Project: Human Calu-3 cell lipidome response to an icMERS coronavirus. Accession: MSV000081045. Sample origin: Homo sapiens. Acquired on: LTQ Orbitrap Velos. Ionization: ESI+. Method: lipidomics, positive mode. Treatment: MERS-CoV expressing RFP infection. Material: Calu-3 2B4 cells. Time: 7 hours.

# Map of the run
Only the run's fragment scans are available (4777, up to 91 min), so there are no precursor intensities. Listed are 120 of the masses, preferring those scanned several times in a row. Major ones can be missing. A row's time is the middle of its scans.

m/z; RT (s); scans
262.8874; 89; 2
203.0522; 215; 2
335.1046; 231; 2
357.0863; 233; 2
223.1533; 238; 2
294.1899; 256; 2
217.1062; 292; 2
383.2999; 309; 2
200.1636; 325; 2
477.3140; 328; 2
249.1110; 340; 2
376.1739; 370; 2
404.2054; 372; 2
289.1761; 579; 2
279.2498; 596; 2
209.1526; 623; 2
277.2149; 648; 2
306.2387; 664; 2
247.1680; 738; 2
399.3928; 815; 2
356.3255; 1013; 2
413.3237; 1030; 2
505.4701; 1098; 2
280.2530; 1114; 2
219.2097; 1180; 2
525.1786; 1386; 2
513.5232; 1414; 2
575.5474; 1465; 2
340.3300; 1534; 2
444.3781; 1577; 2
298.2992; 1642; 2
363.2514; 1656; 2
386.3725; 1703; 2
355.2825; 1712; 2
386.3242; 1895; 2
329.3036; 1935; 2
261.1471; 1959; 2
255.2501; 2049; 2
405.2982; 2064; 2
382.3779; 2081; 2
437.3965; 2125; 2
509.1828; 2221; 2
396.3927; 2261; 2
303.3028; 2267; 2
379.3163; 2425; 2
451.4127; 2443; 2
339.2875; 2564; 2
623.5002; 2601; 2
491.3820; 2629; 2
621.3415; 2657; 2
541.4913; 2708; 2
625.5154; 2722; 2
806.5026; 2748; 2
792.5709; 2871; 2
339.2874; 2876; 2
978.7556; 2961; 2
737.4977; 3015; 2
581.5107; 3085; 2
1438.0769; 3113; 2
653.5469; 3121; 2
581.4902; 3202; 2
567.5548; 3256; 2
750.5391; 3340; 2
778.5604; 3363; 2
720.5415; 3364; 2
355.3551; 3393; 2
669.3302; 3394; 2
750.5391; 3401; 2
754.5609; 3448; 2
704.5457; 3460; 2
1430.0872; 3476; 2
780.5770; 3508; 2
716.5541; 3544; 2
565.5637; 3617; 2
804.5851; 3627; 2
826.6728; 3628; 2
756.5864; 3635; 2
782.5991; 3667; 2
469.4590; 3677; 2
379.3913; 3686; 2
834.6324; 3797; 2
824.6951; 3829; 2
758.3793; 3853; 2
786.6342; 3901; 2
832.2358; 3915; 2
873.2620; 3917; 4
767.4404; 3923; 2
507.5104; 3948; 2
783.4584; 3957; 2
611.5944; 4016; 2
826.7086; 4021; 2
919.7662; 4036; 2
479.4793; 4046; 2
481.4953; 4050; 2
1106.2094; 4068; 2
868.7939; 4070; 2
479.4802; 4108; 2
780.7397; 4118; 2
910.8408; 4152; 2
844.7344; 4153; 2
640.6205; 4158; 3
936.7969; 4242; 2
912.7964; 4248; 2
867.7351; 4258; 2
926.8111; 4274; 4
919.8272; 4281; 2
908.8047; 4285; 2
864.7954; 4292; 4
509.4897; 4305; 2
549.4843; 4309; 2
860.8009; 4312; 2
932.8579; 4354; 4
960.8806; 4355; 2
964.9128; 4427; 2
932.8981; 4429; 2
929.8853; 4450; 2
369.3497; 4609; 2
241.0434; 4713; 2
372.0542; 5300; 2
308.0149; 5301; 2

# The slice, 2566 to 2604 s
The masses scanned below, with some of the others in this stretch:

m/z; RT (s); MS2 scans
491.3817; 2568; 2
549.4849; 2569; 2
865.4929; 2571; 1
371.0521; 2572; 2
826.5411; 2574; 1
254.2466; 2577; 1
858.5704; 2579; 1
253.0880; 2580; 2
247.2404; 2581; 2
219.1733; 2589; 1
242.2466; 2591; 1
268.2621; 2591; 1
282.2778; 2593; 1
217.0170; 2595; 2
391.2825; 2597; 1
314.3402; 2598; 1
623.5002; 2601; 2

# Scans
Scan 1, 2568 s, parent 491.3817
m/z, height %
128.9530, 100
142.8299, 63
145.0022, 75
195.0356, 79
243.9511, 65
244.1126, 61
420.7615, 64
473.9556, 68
The ion is C29H51N2O4+. A better scan would help confirm this.

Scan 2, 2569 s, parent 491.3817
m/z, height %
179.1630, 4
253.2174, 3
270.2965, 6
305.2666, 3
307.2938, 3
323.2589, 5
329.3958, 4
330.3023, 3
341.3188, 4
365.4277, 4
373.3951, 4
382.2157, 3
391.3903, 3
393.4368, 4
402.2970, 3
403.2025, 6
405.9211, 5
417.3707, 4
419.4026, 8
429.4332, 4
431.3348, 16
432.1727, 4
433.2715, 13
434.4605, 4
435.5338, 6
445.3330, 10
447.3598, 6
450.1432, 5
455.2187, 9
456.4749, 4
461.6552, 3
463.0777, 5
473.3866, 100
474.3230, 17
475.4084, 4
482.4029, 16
The ion is C29H51N2O4+. A better scan would help confirm this.

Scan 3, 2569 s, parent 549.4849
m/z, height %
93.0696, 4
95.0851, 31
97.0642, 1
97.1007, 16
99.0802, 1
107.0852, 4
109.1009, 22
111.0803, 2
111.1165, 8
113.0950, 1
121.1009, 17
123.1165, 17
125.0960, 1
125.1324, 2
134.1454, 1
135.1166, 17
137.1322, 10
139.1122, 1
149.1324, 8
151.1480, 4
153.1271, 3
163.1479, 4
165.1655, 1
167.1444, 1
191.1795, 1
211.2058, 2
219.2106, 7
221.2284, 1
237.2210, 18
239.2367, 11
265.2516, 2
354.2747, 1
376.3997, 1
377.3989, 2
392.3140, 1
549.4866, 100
C35H65O4+; most likely C35H66O5 as [M+H-H2O]+. No structure assigned. Estimated probability 0.92. Likely class: Glycerolipids.
Annotated peaks:
549.4866 C35H65O4+ precursor
265.2516 C18H33O+
239.2367 C16H31O+
237.2210 C16H29O+
219.2106 C16H27+
211.2058 C14H27O+
163.1479 C12H19+
153.1271 C10H17O+
151.1480 C11H19+
149.1324 C11H17+
137.1322 C10H17+
135.1166 C10H15+
125.1324 C9H17+
123.1165 C9H15+
121.1009 C9H13+
111.1165 C8H15+
111.0803 C7H11O+
109.1009 C8H13+
107.0852 C8H11+
99.0802 C6H11O+
97.1007 C7H13+
95.0851 C7H11+
93.0696 C7H9+

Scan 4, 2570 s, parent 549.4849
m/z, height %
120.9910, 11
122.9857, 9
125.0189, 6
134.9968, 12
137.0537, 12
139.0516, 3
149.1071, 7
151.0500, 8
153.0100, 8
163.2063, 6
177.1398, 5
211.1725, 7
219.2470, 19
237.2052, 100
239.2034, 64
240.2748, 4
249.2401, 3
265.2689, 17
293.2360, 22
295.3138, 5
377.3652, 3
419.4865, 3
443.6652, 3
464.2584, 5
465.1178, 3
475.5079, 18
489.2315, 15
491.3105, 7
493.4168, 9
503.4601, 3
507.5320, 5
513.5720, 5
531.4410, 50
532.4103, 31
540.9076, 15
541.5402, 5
The ion is C35H65O4+. A better scan would help confirm this.

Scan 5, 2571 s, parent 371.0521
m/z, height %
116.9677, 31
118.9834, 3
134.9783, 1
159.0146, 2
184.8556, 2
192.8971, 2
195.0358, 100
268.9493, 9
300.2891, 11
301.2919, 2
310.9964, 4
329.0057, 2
Reads as metal adduct ion. Estimated probability 0.78.

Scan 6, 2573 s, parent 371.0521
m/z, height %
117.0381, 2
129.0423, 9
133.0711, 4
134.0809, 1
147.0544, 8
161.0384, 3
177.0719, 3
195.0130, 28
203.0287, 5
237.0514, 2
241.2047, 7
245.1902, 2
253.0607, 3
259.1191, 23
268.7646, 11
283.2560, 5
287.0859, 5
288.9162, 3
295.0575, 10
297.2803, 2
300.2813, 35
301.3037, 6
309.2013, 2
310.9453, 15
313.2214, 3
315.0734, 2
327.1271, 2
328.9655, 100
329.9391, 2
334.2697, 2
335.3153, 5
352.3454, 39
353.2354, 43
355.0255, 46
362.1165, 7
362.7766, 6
Reads as metal adduct ion. A better scan would help confirm this. Estimated probability 0.76.

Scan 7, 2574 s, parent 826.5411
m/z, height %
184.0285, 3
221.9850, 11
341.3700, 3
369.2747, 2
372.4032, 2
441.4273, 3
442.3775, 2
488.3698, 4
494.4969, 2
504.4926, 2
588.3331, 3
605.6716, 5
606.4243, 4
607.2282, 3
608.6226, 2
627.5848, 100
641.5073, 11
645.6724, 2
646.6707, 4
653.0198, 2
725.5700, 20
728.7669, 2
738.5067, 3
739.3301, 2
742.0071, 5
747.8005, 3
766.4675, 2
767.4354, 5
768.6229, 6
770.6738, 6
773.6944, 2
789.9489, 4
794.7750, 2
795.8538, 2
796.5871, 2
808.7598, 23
A weak lead: PI 32:1, C41H77O13P, [M+NH4]+. This ion alone may not settle the call. Estimated probability 0.69.

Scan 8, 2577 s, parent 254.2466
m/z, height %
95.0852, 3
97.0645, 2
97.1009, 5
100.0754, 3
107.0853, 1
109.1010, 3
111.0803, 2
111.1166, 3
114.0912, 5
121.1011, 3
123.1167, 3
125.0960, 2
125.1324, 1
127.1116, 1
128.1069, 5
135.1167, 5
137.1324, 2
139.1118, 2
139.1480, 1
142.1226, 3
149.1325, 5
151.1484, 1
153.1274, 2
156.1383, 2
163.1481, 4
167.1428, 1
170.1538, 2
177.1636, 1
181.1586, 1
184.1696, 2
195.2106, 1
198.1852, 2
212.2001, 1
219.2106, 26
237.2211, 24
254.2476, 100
C16H32NO+; most likely C16H31NO as [M+H]+. No structure assigned. Estimated probability 0.91. Likely class: Fatty Acyls.
Annotated peaks:
254.2476 C16H32NO+ precursor
237.2211 C16H29O+ (loss of NH3)
219.2106 C16H27+ (loss of H2O + NH3)
198.1852 C12H24NO+ (loss of C4H8)
184.1696 C11H22NO+ (loss of C5H10)
181.1586 C12H21O+ (loss of C4H11N)
177.1636 C13H21+
170.1538 C10H20NO+ (loss of C6H12)
167.1428 C11H19O+ (loss of C5H13N)
156.1383 C9H18NO+ (loss of C7H14)
153.1274 C10H17O+ (loss of C6H15N)
142.1226 C8H16NO+ (loss of C8H16)
139.1118 C9H15O+ (loss of C7H17N)
137.1324 C10H17+ (loss of C6H15NO)
135.1167 C10H15+
128.1069 C7H14NO+ (loss of C9H18)
125.1324 C9H17+ (loss of C7H15NO)
125.0960 C8H13O+ (loss of C8H19N)
123.1167 C9H15+ (loss of C7H17NO)
121.1011 C9H13+
114.0912 C6H12NO+ (loss of C10H20)
111.1166 C8H15+ (loss of C8H17NO)
111.0803 C7H11O+ (loss of C9H21N)
109.1010 C8H13+ (loss of C8H19NO)
107.0853 C8H11+
100.0754 C5H10NO+ (loss of C11H22)
97.1009 C7H13+ (loss of C9H19NO)
97.0645 C6H9O+ (loss of C10H23N)
95.0852 C7H11+ (loss of C9H21NO)

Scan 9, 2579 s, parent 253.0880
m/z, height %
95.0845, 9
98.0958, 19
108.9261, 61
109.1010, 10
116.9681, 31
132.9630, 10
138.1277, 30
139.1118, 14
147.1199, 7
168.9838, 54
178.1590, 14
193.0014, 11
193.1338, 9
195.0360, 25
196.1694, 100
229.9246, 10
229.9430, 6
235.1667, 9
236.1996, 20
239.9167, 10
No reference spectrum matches. No formula scored well. By mass alone: 139.1118 C9H15O+, 109.1010 C8H13+.

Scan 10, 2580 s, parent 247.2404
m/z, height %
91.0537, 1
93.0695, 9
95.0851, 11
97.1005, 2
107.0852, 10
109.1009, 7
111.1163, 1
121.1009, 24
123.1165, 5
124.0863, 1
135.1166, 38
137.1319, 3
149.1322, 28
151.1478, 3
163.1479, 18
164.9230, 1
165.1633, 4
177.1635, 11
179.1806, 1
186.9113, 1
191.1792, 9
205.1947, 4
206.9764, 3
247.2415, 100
The ion is C18H31+. Estimated probability 1.00.
Annotated peaks:
247.2415 C18H31+ precursor
205.1947 C15H25+ (loss of C3H6)
191.1792 C14H23+ (loss of C4H8)
177.1635 C13H21+ (loss of C5H10)
165.1633 C12H21+ (loss of C6H10)
163.1479 C12H19+ (loss of C6H12)
151.1478 C11H19+ (loss of C7H12)
149.1322 C11H17+ (loss of C7H14)
137.1319 C10H17+ (loss of C8H14)
135.1166 C10H15+ (loss of C8H16)
123.1165 C9H15+ (loss of C9H16)
121.1009 C9H13+ (loss of C9H18)
109.1009 C8H13+ (loss of C10H18)
107.0852 C8H11+ (loss of C10H20)
97.1005 C7H13+ (loss of C11H18)
95.0851 C7H11+ (loss of C11H20)
93.0695 C7H9+ (loss of C11H22)

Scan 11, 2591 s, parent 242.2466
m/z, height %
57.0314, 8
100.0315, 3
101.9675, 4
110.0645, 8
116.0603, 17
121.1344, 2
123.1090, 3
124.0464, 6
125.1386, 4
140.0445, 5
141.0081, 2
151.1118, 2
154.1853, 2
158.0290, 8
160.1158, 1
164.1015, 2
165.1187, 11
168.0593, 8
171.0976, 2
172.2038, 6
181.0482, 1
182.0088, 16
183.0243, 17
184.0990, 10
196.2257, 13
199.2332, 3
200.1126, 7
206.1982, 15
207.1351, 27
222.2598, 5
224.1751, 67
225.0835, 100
Ion formula probably C15H32NO+. A better scan would help confirm this. Much of the strong signal is not assigned to this ion.

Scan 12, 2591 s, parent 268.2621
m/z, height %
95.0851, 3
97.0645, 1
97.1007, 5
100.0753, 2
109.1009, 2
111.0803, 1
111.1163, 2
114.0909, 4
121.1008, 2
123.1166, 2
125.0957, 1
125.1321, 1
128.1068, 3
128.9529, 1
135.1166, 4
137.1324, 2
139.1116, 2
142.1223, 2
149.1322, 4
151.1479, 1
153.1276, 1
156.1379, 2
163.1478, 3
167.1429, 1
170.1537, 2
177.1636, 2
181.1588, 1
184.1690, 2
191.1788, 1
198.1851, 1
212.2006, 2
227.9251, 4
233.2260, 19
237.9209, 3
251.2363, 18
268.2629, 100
The ion is C17H34NO+. Estimated probability 0.98.
Annotated peaks:
268.2629 C17H34NO+ precursor
251.2363 C17H31O+ (loss of NH3)
233.2260 C17H29+ (loss of H2O + NH3)
212.2006 C13H26NO+ (loss of C4H8)
198.1851 C12H24NO+ (loss of C5H10)
191.1788 C14H23+
184.1690 C11H22NO+ (loss of C6H12)
181.1588 C12H21O+ (loss of C5H13N)
170.1537 C10H20NO+ (loss of C7H14)
167.1429 C11H19O+ (loss of C6H15N)
156.1379 C9H18NO+ (loss of C8H16)
153.1276 C10H17O+ (loss of C7H17N)
151.1479 C11H19+ (loss of C6H15NO)
142.1223 C8H16NO+ (loss of C9H18)
139.1116 C9H15O+ (loss of C8H19N)
137.1324 C10H17+ (loss of C7H17NO)
135.1166 C10H15+
128.1068 C7H14NO+ (loss of C10H20)
125.1321 C9H17+ (loss of C8H17NO)
125.0957 C8H13O+ (loss of C9H21N)
123.1166 C9H15+ (loss of C8H19NO)
121.1008 C9H13+
114.0909 C6H12NO+ (loss of C11H22)
111.1163 C8H15+ (loss of C9H19NO)
111.0803 C7H11O+ (loss of C10H23N)
109.1009 C8H13+ (loss of C9H21NO)
100.0753 C5H10NO+ (loss of C12H24)
97.1007 C7H13+ (loss of C10H21NO)
97.0645 C6H9O+ (loss of C11H25N)
95.0851 C7H11+ (loss of C10H23NO)

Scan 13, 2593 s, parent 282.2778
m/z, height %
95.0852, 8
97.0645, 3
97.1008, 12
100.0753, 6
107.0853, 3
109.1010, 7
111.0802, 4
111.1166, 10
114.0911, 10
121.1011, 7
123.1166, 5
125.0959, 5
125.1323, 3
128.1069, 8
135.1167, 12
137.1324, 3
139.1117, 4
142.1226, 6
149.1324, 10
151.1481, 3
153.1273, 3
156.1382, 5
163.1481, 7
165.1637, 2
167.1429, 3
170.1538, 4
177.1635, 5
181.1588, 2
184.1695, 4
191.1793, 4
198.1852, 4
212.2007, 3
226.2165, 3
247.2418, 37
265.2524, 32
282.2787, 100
A weak lead: FA 18:1 amide, C18H35NO, [M+H]+. Estimated probability 0.61.
Annotated peaks:
282.2787 C18H36NO+ precursor
265.2524 C18H33O+ (loss of NH3)
247.2418 C18H31+ (loss of H2O + NH3)
226.2165 C14H28NO+ (loss of C4H8)
212.2007 C13H26NO+ (loss of C5H10)
198.1852 C12H24NO+ (loss of C6H12)
184.1695 C11H22NO+ (loss of C7H14)
181.1588 C12H21O+ (loss of C6H15N)
170.1538 C10H20NO+ (loss of C8H16)
167.1429 C11H19O+ (loss of C7H17N)
165.1637 C12H21+ (loss of C6H15NO)
156.1382 C9H18NO+ (loss of C9H18)
153.1273 C10H17O+ (loss of C8H19N)
151.1481 C11H19+ (loss of C7H17NO)
149.1324 C11H17+
142.1226 C8H16NO+ (loss of C10H20)
139.1117 C9H15O+ (loss of C9H21N)
137.1324 C10H17+ (loss of C8H19NO)
135.1167 C10H15+
128.1069 C7H14NO+ (loss of C11H22)
125.1323 C9H17+ (loss of C9H19NO)
125.0959 C8H13O+ (loss of C10H23N)
123.1166 C9H15+ (loss of C9H21NO)
121.1011 C9H13+
114.0911 C6H12NO+ (loss of C12H24)
111.1166 C8H15+ (loss of C10H21NO)
111.0802 C7H11O+ (loss of C11H25N)
109.1010 C8H13+ (loss of C10H23NO)
107.0853 C8H11+
100.0753 C5H10NO+ (loss of C13H26)
97.1008 C7H13+ (loss of C11H23NO)
97.0645 C6H9O+ (loss of C12H27N)
95.0852 C7H11+ (loss of C11H25NO)

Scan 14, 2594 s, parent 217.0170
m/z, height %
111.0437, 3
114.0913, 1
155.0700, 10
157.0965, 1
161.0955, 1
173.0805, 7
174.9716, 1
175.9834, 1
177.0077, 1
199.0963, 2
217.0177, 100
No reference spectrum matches. No formula scored well. By mass alone: 111.0437 C6H7O2+.

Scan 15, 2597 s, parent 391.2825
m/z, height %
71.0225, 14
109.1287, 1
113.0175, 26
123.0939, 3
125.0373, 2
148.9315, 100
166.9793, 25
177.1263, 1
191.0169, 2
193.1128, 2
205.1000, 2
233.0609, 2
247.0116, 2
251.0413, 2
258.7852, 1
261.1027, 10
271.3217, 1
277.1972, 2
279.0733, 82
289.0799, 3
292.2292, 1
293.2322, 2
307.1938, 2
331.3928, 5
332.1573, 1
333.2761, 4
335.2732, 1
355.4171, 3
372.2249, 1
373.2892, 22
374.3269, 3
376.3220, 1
Ion formula probably C24H39O4+. A better scan would help confirm this. Much of the strong signal is not assigned to this ion.

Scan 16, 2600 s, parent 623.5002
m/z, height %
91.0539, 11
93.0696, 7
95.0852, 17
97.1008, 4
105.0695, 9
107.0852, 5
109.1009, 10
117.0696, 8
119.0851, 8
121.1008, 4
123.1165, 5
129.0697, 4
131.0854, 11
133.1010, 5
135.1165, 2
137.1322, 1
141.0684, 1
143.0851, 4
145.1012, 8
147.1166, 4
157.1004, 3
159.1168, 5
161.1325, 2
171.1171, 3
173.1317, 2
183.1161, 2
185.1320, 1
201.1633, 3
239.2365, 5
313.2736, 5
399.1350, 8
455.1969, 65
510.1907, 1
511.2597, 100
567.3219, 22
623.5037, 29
Ion formula probably C41H67O4+. A better scan would help confirm this. Much of the strong signal is not assigned to this ion.

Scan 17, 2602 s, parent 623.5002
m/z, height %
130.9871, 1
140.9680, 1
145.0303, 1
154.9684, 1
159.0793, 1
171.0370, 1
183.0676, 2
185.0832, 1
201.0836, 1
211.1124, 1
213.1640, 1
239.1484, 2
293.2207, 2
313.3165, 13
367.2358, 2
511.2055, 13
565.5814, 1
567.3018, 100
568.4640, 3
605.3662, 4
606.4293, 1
The ion is C41H67O4+. A better scan would help confirm this. Much of the strong signal is not assigned to this ion.

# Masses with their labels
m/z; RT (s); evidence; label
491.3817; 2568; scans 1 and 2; probably C29H51N2O4+
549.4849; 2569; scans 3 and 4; probably C35H66O5 [M+H-H2O]+
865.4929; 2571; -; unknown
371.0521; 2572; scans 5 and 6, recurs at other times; probably a metal adduct ion (perhaps background, or a peak's tail)
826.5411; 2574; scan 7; tentatively PI 32:1, C41H77O13P [M+NH4]+
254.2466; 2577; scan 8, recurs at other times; probably C16H31NO [M+H]+ (perhaps background, or a peak's tail)
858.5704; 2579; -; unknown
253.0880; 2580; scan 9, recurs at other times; unknown (perhaps background, or a peak's tail)
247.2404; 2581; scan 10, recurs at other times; C18H31+ (perhaps background, or a peak's tail)
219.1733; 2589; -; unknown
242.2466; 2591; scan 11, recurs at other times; tentatively C15H32NO+ (the spectrum may be mixed) (perhaps background, or a peak's tail)
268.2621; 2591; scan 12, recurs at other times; C17H34NO+ (perhaps background, or a peak's tail)
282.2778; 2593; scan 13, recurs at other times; tentatively FA 18:1 amide, C18H35NO [M+H]+, usually a lab contaminant (perhaps background, or a peak's tail)
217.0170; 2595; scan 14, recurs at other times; unknown (perhaps background, or a peak's tail)
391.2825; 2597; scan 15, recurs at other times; tentatively C24H39O4+ (the spectrum may be mixed) (perhaps background, or a peak's tail)
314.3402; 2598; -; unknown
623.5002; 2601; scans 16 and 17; tentatively C41H67O4+ (the spectrum may be mixed)